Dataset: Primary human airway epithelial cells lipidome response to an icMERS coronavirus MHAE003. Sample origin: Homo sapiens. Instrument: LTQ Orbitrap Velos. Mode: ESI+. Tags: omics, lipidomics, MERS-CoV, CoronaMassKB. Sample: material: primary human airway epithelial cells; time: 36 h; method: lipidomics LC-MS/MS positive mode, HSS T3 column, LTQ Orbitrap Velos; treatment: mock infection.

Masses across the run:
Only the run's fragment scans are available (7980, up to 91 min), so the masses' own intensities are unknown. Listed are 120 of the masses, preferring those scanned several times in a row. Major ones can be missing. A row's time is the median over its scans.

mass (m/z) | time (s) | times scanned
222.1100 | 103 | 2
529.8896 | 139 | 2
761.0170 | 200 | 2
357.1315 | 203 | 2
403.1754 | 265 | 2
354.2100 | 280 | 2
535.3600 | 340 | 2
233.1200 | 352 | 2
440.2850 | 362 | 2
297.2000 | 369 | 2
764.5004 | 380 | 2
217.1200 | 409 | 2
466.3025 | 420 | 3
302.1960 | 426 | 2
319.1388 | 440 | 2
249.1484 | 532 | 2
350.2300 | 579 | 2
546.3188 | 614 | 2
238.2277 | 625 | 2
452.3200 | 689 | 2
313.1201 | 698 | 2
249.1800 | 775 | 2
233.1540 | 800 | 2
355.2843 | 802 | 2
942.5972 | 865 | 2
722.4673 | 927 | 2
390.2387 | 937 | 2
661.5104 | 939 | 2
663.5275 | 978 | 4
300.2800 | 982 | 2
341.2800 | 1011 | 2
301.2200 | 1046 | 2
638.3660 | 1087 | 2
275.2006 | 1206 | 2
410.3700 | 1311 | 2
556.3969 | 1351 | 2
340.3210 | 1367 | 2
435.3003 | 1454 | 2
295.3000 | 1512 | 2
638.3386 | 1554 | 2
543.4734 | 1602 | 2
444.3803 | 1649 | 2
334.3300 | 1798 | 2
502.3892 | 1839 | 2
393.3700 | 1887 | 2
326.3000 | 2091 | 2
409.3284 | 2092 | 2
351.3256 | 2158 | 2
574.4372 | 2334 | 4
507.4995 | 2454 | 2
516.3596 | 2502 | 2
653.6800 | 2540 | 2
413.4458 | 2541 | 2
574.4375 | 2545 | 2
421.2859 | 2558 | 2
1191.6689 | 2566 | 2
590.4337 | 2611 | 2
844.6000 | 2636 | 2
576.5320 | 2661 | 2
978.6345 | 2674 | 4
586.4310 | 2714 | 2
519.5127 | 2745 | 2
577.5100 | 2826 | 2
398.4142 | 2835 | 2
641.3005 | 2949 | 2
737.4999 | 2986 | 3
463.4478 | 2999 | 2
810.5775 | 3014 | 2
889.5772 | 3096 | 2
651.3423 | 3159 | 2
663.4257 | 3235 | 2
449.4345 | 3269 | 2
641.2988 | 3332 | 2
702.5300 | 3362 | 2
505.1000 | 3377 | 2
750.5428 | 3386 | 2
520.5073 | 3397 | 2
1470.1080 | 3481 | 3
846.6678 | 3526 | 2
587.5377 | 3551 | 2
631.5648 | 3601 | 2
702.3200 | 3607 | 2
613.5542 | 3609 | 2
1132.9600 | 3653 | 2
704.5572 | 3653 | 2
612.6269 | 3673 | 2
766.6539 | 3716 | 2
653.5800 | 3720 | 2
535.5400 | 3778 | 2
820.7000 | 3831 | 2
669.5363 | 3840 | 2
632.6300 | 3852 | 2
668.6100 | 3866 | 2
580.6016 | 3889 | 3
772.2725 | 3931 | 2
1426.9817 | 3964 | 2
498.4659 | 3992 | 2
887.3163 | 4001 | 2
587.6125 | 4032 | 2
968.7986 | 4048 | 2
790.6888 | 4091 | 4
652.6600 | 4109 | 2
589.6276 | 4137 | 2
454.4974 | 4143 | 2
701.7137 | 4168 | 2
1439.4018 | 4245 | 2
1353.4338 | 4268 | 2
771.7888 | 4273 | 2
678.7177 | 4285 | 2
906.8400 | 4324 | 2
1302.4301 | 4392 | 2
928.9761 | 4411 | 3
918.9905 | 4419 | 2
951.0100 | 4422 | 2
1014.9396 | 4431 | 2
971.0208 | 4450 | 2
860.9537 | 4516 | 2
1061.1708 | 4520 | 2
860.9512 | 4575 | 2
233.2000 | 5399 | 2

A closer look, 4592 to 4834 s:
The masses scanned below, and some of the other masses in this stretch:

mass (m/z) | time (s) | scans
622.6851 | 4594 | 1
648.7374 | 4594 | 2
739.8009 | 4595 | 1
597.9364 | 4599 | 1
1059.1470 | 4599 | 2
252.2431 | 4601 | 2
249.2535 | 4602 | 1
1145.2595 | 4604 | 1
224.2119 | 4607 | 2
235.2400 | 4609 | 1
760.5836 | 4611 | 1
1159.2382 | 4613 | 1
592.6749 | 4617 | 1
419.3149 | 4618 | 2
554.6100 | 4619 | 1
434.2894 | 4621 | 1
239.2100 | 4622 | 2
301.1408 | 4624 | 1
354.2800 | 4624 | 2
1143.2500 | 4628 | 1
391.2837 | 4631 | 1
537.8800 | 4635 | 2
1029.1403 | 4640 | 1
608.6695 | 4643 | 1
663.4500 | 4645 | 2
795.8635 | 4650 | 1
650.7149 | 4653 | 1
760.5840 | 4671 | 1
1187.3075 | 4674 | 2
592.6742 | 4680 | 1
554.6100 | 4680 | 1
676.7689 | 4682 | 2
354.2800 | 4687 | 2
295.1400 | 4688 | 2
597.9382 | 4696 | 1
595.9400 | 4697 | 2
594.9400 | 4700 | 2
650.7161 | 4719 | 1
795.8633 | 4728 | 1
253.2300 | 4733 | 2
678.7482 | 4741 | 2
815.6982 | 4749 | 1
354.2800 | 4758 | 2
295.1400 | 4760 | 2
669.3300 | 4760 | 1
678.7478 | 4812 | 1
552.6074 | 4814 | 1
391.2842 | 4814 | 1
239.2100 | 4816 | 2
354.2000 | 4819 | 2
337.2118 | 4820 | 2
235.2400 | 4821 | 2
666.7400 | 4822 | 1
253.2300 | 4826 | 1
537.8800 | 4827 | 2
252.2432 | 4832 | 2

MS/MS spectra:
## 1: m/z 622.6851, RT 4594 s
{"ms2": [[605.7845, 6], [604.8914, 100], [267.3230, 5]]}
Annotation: Best ion formula, uncertain: C42H88NO+. A better scan would help confirm this.

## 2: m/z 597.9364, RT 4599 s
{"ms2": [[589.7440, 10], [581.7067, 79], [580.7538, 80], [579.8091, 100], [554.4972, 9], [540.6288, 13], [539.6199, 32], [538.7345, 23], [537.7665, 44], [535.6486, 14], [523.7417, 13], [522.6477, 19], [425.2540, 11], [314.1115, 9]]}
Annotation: Likely inorganic or metal-containing ion. Confidence 0.65.

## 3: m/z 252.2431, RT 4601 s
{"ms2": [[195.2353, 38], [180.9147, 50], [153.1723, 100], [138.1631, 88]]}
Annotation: Ion formula C15H30N3+; adduct and structure open. A better scan would help confirm this. Some main peaks are unassigned, so the spectrum may be mixed.

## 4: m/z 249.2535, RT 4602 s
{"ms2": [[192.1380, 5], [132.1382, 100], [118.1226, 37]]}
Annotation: Low-mass fragments fit 132.1382 C7H18NO+, 118.1226 C6H16NO+.

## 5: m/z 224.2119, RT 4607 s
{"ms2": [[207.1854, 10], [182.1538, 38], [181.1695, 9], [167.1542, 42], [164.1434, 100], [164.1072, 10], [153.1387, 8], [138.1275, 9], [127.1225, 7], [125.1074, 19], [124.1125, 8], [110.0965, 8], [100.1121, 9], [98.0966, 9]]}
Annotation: Likely formula C13H25N3 ([M+H]+, ion C13H26N3+). Confidence 0.87.
Candidates for C13H25N3 [M+H]+, with the chance of each:
  0.11 CC(C)C1N2CC3(C)CN1CC(C)(C2)C3N
  0.89 other
Peak formulas, by exact mass:
  207.1854 = C13H23N2+
  181.1695 = C11H21N2+
  167.1542 = C10H19N2+
  164.1434 = C11H18N+
  153.1387 = C9H17N2+
  138.1275 = C9H16N+
  127.1225 = C7H15N2+
  125.1074 = C7H13N2+
  124.1125 = C8H14N+
  110.0965 = C7H12N+
  100.1121 = C6H14N+
  98.0966 = C6H12N+

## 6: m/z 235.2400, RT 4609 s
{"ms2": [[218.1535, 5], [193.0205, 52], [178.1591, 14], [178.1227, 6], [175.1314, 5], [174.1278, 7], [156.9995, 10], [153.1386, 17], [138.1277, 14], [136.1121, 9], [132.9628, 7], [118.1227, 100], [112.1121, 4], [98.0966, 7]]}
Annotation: Possibly a dimer of the ion at 118.1227. Low-mass fragments fit 118.1227 C6H16NO+.

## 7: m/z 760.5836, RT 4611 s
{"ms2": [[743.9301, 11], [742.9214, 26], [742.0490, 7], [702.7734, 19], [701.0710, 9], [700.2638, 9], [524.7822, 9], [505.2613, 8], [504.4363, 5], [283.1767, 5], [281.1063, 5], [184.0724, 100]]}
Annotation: Lipid: PC 34:1 (C42H82NO8P, [M+H]+). Only the total of carbons and double bonds is known.
Peak formulas, by exact mass:
  184.0724 = C5H15NO4P+

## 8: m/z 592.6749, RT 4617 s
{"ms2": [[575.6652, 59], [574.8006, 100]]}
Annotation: Best ion formula, uncertain: C41H86N+. A better scan would help confirm this.

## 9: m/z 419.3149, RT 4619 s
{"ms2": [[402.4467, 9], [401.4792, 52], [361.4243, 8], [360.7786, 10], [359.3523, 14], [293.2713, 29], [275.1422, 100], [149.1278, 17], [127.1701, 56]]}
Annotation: Best ion formula, uncertain: C26H43O4+. A better scan would help confirm this. Some main peaks are unassigned, so the spectrum may be mixed.

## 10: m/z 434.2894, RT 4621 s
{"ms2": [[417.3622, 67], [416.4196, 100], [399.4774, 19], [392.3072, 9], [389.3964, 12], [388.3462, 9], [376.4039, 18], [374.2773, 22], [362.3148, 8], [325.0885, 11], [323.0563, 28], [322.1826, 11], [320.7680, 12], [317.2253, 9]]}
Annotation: Best ion formula, uncertain: C25H40NO5+. Some main peaks are unassigned, so the spectrum may be mixed.

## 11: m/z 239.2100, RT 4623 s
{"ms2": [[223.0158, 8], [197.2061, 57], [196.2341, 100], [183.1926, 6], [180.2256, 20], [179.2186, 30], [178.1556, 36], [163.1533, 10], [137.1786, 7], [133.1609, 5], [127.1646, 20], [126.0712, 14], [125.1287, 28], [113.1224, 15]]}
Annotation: Ion formula C14H27N2O+; adduct and structure open. A better scan would help confirm this. Some main peaks are unassigned, so the spectrum may be mixed.

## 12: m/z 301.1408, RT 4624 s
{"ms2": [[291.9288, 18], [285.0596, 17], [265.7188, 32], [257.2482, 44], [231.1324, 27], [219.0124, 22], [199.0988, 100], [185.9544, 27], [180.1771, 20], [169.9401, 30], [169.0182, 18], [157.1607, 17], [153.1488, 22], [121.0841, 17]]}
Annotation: Best ion formula, uncertain: C16H22NaO4+. A better scan would help confirm this.

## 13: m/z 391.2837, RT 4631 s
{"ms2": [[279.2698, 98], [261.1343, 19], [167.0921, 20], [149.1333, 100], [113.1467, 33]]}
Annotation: Best ion formula, uncertain: C24H39O4+. Confidence 0.74.
Candidates for C24H38O4 [M+H]+, with the chance of each:
  0.12 CC(C)COC1CC2CC(C(=O)OCOCC34CC5CC(CC(C5)C3)C4)C1C2
  0.88 other
Peak formulas, by exact mass:
  279.2698 = C19H35O+
  149.1333 = C11H17+

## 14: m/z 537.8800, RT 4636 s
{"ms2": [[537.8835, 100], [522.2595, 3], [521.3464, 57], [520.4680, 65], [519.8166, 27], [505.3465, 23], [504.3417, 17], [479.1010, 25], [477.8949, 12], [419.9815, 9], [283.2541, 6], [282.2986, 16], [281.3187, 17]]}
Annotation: Likely inorganic or metal-containing ion. A better scan would help confirm this. Confidence 0.78.

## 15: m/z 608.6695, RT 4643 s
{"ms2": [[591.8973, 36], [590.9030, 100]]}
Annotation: Best ion formula, uncertain: C41H86NO+. A better scan would help confirm this.

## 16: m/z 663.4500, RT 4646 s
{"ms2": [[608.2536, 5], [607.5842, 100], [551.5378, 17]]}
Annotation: Ion formula C42H64O4P+; adduct and structure open. A better scan would help confirm this. Some main peaks are unassigned, so the spectrum may be mixed.

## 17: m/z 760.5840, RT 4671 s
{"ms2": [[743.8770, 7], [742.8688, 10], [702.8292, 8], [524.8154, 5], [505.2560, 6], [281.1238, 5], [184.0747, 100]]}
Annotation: phosphatidylcholine; PC 34:1; C42H82NO8P; [M+H]+.
Peak formulas, by exact mass:
  184.0747 = C12H10NO+

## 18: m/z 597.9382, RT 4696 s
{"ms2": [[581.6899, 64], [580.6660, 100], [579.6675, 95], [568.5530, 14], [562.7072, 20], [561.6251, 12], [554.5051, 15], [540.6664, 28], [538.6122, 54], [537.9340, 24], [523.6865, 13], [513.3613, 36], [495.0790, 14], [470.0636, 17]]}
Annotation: Likely inorganic or metal-containing ion. Confidence 0.65.

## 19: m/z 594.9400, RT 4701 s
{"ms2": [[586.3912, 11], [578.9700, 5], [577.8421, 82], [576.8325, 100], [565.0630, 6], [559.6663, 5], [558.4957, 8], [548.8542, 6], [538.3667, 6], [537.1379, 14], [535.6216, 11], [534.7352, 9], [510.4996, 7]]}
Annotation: Likely inorganic or metal-containing ion. Confidence 0.65.

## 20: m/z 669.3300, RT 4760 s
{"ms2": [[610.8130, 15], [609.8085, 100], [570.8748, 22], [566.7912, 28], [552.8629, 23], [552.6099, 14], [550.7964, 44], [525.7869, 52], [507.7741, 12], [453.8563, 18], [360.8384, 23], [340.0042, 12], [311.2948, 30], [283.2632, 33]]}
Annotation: Best ion formula, uncertain: C34H55O9P2+. The call may need more than this one scan. Some main peaks are unassigned, so the spectrum may be mixed.

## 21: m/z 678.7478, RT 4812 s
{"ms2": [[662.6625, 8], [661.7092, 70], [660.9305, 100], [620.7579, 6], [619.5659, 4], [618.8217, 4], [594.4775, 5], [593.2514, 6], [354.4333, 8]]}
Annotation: Likely inorganic or metal-containing ion. A better scan would help confirm this. Confidence 0.72.

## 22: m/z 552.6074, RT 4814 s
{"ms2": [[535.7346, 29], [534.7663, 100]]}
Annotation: Best ion formula, uncertain: C37H78NO+. A better scan would help confirm this.

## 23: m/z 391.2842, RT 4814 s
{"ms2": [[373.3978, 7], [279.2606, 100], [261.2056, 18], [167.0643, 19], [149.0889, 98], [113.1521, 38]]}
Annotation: Best ion formula, uncertain: C24H39O4+. Some main peaks are unassigned, so the spectrum may be mixed.

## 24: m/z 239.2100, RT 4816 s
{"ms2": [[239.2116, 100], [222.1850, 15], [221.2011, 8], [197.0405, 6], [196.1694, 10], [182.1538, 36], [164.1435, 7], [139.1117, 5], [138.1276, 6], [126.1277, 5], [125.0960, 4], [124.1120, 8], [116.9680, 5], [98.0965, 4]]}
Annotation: Likely formula C14H26N2O ([M+H]+, ion C14H27N2O+). Confidence 0.71.
Peak formulas, by exact mass:
  239.2116 = precursor
  222.1850 = C14H24NO+
  221.2011 = C14H25N2+
  196.1694 = C12H22NO+
  182.1538 = C11H20NO+
  164.1435 = C11H18N+
  139.1117 = C9H15O+
  138.1276 = C9H16N+
  126.1277 = C8H16N+
  125.0960 = C8H13O+
  124.1120 = C8H14N+
  98.0965 = C6H12N+

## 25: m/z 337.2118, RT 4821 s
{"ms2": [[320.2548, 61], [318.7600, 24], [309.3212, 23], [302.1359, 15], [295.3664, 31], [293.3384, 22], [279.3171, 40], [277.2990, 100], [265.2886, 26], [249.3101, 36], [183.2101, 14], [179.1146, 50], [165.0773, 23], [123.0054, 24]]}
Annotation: Best ion formula, uncertain: C18H29N2O4+. Some main peaks are unassigned, so the spectrum may be mixed.

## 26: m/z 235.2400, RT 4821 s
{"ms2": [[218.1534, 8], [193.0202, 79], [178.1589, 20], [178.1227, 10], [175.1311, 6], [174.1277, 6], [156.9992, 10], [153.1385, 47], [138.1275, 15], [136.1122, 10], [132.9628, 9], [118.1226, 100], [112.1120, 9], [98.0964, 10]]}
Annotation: Possibly a dimer of the ion at 118.1226.

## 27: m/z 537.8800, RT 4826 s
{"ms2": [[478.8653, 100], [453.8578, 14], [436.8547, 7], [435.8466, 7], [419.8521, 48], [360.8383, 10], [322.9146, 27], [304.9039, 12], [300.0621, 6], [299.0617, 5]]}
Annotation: Likely inorganic or metal-containing ion. Confidence 0.80.

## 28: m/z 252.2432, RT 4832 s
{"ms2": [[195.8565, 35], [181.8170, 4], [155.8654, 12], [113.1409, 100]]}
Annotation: Ion formula C15H30N3+; adduct and structure open. A better scan would help confirm this. Some main peaks are unassigned, so the spectrum may be mixed.

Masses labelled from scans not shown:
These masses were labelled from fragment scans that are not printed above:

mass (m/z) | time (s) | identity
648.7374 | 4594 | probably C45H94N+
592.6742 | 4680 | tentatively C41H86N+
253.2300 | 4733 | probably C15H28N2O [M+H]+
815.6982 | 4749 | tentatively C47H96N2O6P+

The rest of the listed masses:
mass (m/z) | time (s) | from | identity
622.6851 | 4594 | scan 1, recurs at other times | tentatively C42H88NO+ (perhaps background, or a peak's tail)
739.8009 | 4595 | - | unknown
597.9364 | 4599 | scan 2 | probably an inorganic or metal-containing ion
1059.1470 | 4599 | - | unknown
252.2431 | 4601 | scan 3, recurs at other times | probably C15H30N3+ (the spectrum may be mixed) (perhaps background, or a peak's tail)
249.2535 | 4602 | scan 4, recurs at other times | unknown (perhaps background, or a peak's tail)
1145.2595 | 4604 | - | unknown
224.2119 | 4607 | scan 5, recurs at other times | probably C13H25N3 [M+H]+ (perhaps background, or a peak's tail)
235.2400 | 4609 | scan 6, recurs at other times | unknown (perhaps background, or a peak's tail)
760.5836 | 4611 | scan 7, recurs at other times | PC 34:1, C42H82NO8P [M+H]+ (perhaps background, or a peak's tail)
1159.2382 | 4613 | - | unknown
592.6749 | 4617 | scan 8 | tentatively C41H86N+
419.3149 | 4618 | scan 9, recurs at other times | tentatively C26H43O4+ (the spectrum may be mixed) (perhaps background, or a peak's tail)
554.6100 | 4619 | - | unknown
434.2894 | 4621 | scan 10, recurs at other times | tentatively C25H40NO5+ (the spectrum may be mixed) (perhaps background, or a peak's tail)
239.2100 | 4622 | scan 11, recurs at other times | probably C14H27N2O+ (the spectrum may be mixed) (perhaps background, or a peak's tail)
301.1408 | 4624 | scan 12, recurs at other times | tentatively C16H22NaO4+ (perhaps background, or a peak's tail)
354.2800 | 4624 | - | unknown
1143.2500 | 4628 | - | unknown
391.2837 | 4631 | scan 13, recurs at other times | tentatively C24H39O4+ (perhaps background, or a peak's tail)
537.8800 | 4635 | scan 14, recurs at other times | probably an inorganic or metal-containing ion (perhaps background, or a peak's tail)
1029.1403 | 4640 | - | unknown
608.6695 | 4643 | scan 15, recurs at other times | tentatively C41H86NO+ (perhaps background, or a peak's tail)
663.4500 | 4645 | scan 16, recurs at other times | probably C42H64O4P+ (the spectrum may be mixed) (perhaps background, or a peak's tail)
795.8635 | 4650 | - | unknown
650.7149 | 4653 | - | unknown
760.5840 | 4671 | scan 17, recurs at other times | PC 34:1, C42H82NO8P [M+H]+ (perhaps background, or a peak's tail)
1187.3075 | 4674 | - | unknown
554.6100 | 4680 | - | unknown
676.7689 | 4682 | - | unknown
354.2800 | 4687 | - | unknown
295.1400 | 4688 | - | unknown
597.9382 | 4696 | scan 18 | probably an inorganic or metal-containing ion
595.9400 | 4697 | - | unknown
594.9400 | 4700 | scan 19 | probably an inorganic or metal-containing ion
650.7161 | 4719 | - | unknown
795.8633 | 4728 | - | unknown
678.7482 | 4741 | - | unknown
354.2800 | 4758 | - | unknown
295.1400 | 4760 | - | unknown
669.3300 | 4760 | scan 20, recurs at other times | tentatively C34H55O9P2+ (the spectrum may be mixed) (perhaps background, or a peak's tail)
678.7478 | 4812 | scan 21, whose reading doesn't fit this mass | unknown
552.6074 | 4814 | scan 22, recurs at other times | tentatively C37H78NO+ (perhaps background, or a peak's tail)
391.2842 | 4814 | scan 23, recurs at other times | tentatively C24H39O4+ (the spectrum may be mixed) (perhaps background, or a peak's tail)
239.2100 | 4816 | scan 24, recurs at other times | probably C14H26N2O [M+H]+ (perhaps background, or a peak's tail)
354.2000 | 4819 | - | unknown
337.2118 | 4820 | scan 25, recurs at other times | tentatively C18H29N2O4+ (the spectrum may be mixed) (perhaps background, or a peak's tail)
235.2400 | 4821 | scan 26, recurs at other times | unknown (perhaps background, or a peak's tail)
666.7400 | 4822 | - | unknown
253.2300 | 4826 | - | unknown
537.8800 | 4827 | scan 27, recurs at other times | probably an inorganic or metal-containing ion (perhaps background, or a peak's tail)
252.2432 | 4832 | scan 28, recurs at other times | probably C15H30N3+ (the spectrum may be mixed) (perhaps background, or a peak's tail)